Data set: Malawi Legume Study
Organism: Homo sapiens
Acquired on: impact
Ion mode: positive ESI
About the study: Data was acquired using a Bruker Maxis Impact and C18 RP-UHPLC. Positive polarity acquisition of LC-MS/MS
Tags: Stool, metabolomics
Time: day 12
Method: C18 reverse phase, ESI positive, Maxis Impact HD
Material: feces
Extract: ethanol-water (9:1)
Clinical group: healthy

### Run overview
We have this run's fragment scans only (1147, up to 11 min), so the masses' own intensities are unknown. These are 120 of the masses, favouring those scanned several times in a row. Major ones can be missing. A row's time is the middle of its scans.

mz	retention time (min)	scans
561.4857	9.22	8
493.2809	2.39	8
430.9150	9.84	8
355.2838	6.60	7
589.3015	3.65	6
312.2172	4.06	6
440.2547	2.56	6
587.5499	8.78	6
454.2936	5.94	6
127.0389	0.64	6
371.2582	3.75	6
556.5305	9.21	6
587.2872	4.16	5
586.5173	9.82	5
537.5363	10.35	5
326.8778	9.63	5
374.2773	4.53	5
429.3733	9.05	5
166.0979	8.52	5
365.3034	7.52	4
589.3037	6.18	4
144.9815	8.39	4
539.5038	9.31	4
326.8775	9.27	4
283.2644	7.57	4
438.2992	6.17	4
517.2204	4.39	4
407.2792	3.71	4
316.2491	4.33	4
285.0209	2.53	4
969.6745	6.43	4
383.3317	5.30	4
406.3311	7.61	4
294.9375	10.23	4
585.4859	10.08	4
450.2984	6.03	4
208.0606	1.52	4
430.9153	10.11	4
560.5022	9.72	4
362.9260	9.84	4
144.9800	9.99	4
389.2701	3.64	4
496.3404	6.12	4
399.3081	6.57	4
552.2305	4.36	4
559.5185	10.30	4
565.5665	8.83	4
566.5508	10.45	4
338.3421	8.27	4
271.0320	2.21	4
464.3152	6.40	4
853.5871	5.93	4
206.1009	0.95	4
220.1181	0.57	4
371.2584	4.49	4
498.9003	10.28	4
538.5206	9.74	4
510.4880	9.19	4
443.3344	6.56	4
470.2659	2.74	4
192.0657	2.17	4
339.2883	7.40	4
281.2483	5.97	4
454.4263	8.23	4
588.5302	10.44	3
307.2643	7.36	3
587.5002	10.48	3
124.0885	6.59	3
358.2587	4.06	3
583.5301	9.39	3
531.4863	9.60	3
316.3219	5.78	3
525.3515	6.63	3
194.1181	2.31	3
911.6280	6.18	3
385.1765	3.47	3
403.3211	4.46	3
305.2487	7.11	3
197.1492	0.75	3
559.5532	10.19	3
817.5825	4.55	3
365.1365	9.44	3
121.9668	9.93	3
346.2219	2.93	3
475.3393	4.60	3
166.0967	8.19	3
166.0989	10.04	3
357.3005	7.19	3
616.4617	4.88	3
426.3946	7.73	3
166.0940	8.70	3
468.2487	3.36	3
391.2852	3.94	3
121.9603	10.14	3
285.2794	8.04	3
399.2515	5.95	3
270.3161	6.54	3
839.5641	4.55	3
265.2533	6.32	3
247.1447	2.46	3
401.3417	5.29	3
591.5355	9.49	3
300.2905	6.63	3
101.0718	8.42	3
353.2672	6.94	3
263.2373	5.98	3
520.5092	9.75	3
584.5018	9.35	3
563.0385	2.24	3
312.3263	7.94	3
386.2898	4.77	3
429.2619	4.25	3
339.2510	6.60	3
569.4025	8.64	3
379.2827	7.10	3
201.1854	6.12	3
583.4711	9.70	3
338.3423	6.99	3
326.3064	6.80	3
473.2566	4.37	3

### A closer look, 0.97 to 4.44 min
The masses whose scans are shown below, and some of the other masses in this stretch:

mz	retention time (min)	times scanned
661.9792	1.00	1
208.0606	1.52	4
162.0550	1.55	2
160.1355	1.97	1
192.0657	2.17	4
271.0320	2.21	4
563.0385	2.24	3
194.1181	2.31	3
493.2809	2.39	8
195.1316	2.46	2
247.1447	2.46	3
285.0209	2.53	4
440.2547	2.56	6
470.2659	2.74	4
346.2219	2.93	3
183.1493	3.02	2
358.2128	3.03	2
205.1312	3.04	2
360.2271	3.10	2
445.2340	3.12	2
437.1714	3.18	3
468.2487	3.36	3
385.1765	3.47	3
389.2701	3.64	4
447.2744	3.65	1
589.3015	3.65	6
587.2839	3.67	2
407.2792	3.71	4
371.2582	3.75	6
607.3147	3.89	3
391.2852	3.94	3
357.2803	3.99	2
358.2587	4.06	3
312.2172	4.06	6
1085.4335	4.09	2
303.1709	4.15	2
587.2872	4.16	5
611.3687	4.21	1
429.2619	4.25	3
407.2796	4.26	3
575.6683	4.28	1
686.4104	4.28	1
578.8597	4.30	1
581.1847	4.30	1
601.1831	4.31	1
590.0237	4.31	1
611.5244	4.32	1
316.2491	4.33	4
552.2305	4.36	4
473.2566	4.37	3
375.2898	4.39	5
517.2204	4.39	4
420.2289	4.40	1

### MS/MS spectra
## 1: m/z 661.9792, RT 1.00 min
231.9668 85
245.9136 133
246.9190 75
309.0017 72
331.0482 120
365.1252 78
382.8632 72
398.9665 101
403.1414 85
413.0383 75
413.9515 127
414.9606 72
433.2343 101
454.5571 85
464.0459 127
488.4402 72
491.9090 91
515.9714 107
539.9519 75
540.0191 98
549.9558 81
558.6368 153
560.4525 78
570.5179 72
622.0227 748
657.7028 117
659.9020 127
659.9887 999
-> Reads as inorganic or metal-containing ion. Confidence 0.65.

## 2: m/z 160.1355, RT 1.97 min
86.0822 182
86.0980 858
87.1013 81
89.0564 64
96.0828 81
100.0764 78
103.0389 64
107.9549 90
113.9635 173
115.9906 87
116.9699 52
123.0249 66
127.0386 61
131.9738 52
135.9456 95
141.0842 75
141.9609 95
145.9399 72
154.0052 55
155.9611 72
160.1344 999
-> Small ions: 100.0764 C5H10NO+. No formula scored well. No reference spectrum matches.

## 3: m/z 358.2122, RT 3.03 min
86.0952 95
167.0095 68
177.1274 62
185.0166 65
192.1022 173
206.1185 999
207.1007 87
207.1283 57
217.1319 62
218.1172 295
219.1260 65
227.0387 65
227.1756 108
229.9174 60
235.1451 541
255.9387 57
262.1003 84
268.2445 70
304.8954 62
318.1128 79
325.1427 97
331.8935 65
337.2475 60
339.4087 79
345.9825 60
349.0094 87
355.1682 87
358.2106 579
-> Tentative formulas, best first: C20H28N3O3+ 0.33. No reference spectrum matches.

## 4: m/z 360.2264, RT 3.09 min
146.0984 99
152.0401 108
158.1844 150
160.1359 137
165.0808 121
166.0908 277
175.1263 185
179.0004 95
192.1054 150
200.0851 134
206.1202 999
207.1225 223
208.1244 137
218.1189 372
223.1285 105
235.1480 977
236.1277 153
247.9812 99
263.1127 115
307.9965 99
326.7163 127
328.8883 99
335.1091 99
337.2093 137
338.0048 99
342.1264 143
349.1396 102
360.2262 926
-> No formula scored well. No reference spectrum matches.

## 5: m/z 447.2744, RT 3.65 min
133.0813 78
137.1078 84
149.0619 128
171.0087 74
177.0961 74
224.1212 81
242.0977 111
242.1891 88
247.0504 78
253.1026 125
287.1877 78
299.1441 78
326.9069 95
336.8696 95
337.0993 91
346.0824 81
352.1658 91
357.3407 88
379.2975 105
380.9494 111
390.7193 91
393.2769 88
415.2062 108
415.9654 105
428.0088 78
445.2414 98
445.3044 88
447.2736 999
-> Ion formula probably C26H39O6+. This ion alone may not settle the call.

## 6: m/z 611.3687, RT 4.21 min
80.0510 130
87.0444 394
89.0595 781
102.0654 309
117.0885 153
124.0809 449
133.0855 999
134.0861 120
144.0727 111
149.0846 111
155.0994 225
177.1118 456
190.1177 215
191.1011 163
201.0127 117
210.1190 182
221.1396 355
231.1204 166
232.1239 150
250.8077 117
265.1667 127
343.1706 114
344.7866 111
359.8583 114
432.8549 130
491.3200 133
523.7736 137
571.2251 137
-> Small ions: 89.0595 C4H9O2+, 87.0444 C4H7O2+. Possible markers: 89.0595 (polyethylene glycol unit). No formula scored well. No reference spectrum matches.

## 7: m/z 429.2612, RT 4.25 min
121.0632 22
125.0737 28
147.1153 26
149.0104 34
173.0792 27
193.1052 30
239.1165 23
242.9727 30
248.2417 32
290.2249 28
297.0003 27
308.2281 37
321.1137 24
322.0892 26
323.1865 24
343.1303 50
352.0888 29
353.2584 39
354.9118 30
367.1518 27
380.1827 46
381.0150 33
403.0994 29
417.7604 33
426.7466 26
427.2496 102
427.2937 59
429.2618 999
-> Ion formula probably C24H38NaO5+. A better scan would help confirm this.

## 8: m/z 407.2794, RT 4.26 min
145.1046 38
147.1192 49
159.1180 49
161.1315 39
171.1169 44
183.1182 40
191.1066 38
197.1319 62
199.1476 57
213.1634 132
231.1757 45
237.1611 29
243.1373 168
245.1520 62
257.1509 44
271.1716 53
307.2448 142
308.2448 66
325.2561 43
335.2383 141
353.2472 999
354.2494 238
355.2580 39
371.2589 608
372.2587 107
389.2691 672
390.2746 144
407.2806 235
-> Neutral losses: H2O to 389.2691, 2 H2O to 371.2589, 3 H2O to 353.2472. Assigned ions: 389.2691 C24H37O4+, 371.2589 C24H35O3+, 353.2472 C24H33O2+, 335.2383 C24H31O+, 213.1634 C16H21+, 199.1476 C15H19+. Tentatively 3-alpha-7-beta-12-keto, CC(CCC(=O)O)C1CCC2C3C(O)CC4CC(O)CCC4(C)C3CC(=O)C12C (C24H38O5, [M+H]+). Confidence 0.57. Class: Steroids and steroid derivatives.
Ranked candidates for C24H38O5 [M+H]+:
- 3-alpha-7-beta-12-keto, CC(CCC(=O)O)C1CCC2C3C(O)CC4CC(O)CCC4(C)C3CC(=O)C12C, p=57%
- 3alpha,12beta-Dihydroxy-11-oxo-5beta-cholan-24-oic Acid, CC(CCC(=O)O)C1CCC2C3CCC4CC(O)CCC4(C)C3C(=O)C(O)C12C, p=5%
- CC(CCC(=O)O)C1CC(=O)C2C3CCC4CC(O)CCC4(C)C3CC(O)C12C, p=4%
- none of these, p=34%

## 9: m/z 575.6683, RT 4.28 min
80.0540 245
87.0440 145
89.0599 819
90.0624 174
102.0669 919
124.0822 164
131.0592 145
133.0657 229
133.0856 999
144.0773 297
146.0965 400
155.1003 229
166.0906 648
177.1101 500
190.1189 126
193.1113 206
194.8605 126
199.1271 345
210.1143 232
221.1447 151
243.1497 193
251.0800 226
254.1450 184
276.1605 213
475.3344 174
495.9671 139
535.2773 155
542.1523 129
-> Small ions: 146.0965 C10H12N+, 144.0773 C5H10N3O2+, 89.0599 C4H9O2+, 87.0440 C4H7O2+. Possible markers: 89.0599 (polyethylene glycol unit). No formula scored well. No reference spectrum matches.

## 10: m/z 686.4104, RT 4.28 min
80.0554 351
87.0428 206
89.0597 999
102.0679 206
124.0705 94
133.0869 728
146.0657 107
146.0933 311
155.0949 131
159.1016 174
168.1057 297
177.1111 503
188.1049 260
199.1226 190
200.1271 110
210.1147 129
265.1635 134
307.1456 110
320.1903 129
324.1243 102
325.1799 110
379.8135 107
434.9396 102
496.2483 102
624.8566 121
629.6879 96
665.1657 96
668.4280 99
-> Small ions: 159.1016 C8H15O3+, 133.0869 C6H13O3+, 89.0597 C4H9O2+. Possible markers: 133.0869 (polyethylene glycol unit), 89.0597 (polyethylene glycol unit). No formula scored well. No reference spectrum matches.

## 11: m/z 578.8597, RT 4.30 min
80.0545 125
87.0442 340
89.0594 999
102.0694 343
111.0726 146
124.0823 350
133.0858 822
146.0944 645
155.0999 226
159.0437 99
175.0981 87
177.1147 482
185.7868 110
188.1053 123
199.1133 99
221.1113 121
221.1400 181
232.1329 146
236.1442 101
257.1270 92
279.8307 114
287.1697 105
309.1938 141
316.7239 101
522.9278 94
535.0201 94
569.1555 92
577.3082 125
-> Small ions: 89.0594 C4H9O2+, 87.0442 C4H7O2+. Possible markers: 89.0594 (polyethylene glycol unit). No formula scored well. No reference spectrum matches.

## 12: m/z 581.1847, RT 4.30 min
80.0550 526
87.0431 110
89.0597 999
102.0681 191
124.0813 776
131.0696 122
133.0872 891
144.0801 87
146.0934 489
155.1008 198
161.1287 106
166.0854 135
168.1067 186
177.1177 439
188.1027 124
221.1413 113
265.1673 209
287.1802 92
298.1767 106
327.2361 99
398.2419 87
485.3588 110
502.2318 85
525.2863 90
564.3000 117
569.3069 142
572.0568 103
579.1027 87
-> Small ions: 161.1287 C7H17N2O2+, 89.0597 C4H9O2+. Possible markers: 89.0597 (polyethylene glycol unit). No formula scored well. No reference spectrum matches.

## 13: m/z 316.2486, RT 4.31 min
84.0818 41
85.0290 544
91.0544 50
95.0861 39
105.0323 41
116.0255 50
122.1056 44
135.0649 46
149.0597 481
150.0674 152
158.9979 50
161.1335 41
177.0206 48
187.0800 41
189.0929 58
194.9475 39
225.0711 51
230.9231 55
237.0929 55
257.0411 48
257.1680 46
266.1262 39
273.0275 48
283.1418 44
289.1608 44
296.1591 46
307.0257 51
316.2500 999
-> Assigned product ions: 149.0597 C9H9O2+, 135.0649 C5H11O4+, 91.0544 C7H7+, 85.0290 C4H5O2+. Ion formula probably C17H34NO4+. Confidence 0.86. Class: Fatty Acyls.

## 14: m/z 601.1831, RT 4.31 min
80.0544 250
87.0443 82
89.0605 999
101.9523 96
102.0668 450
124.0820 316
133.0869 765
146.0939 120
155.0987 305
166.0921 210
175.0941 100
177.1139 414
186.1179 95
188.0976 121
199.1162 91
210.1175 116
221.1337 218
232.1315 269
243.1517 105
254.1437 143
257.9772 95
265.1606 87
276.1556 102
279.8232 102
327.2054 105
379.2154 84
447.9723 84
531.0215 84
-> Small ions: 89.0605 C4H9O2+, 87.0443 C4H7O2+. Possible markers: 89.0605 (polyethylene glycol unit). No formula scored well. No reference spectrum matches.

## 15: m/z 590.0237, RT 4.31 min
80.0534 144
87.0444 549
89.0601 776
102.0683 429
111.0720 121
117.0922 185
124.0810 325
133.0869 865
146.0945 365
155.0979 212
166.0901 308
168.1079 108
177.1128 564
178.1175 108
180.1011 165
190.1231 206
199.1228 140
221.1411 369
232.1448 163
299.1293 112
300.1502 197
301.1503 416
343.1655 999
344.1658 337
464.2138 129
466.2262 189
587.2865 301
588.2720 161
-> Small ions: 133.0869 C6H13O3+, 89.0601 C4H9O2+, 87.0444 C4H7O2+. Possible markers: 133.0869 (polyethylene glycol unit), 89.0601 (polyethylene glycol unit). No formula scored well. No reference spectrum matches.

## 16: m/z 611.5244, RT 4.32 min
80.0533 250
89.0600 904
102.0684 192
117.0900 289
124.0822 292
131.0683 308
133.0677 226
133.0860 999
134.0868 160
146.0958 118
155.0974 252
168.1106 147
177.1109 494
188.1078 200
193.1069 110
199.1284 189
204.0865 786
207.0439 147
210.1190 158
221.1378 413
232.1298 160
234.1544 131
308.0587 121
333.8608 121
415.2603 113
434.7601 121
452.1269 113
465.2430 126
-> Small ions: 133.0860 C6H13O3+, 89.0600 C4H9O2+. Possible markers: 133.0860 (polyethylene glycol unit), 89.0600 (polyethylene glycol unit). No formula scored well. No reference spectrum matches.

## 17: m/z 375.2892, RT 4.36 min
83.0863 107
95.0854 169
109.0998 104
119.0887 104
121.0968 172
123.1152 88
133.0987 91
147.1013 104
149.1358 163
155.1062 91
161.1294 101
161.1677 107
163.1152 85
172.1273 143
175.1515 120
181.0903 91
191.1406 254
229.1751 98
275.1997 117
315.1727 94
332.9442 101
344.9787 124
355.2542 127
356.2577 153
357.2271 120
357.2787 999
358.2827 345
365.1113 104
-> Neutral losses: H2O to 357.2787. The ion is C24H39O3+. Much of the strong signal is not assigned to this ion.

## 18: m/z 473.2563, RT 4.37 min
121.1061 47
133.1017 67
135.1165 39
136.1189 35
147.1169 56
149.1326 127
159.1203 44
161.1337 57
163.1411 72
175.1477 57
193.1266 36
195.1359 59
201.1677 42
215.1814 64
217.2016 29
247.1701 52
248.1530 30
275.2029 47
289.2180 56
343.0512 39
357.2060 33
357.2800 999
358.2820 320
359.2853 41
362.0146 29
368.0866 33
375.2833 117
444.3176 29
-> The ion is C24H41O7S+. A better scan would help confirm this.

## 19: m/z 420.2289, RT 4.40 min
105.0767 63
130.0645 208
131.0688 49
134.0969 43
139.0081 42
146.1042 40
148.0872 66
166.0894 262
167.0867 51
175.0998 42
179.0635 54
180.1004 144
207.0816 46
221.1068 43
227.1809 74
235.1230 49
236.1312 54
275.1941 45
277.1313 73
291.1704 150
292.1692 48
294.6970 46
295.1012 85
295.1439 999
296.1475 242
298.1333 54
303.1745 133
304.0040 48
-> Fragment formulas: 295.1439 C18H19N2O2+, 130.0645 C9H8N+. Ion formula probably C25H30N3O3+. Confidence 0.82.

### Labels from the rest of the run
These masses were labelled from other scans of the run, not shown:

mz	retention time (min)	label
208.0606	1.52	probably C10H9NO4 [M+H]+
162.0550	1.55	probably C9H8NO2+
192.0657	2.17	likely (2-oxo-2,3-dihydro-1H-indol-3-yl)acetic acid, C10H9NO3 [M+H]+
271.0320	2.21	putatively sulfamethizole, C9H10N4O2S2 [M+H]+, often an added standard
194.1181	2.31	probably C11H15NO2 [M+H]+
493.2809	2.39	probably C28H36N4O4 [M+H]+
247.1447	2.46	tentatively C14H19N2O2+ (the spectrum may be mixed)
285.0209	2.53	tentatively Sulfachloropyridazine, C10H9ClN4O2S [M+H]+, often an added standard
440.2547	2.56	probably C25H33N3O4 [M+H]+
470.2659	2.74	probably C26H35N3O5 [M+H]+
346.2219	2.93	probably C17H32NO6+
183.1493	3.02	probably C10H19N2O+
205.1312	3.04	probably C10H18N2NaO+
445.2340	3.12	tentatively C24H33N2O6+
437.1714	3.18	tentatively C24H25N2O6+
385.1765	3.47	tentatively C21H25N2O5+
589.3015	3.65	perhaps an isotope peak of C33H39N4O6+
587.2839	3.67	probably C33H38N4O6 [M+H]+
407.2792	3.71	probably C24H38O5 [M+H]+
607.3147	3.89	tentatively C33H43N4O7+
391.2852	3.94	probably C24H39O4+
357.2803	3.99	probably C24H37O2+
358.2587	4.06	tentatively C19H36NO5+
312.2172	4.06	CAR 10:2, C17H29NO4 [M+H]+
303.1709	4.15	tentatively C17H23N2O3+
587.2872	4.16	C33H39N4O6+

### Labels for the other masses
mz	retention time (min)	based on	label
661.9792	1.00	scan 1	probably an inorganic or metal-containing ion
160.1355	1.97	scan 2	unknown
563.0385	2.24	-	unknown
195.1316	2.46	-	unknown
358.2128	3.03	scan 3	unknown
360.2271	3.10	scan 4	unknown
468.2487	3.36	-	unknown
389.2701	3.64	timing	probably [M+H-H2O]+ of the molecule that gives 407.2792 (C24H38O5)
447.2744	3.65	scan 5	tentatively C26H39O6+
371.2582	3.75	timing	probably [M+H-2H2O]+ of the molecule that gives 407.2792 (C24H38O5)
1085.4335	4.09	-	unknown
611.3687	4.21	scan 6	unknown
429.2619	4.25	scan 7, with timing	probably [M+Na]+ of the molecule that gives 407.2796 (tentatively 3-alpha-7-beta-12-keto)
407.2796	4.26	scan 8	tentatively 3-alpha-7-beta-12-keto, C24H38O5 [M+H]+
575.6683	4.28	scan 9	unknown
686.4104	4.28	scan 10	unknown
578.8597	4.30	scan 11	unknown
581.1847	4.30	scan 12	unknown
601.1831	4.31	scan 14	unknown
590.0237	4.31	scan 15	unknown
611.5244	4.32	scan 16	unknown
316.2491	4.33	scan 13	tentatively C17H34NO4+
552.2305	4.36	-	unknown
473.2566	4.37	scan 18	probably C24H41O7S+
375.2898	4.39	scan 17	probably C24H39O3+ (the spectrum may be mixed)
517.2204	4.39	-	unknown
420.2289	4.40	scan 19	tentatively C25H30N3O3+

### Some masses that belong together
- At 3.71 min, 3 masses probably come from one molecule, C24H38O5: 407.2792 [M+H]+, 389.2701 [M+H-H2O]+ and 371.2582 [M+H-2H2O]+.
- At 4.26 min, 2 masses probably come from one molecule, tentatively 3-alpha-7-beta-12-keto (C24H38O5): 407.2796 [M+H]+ and 429.2619 [M+Na]+.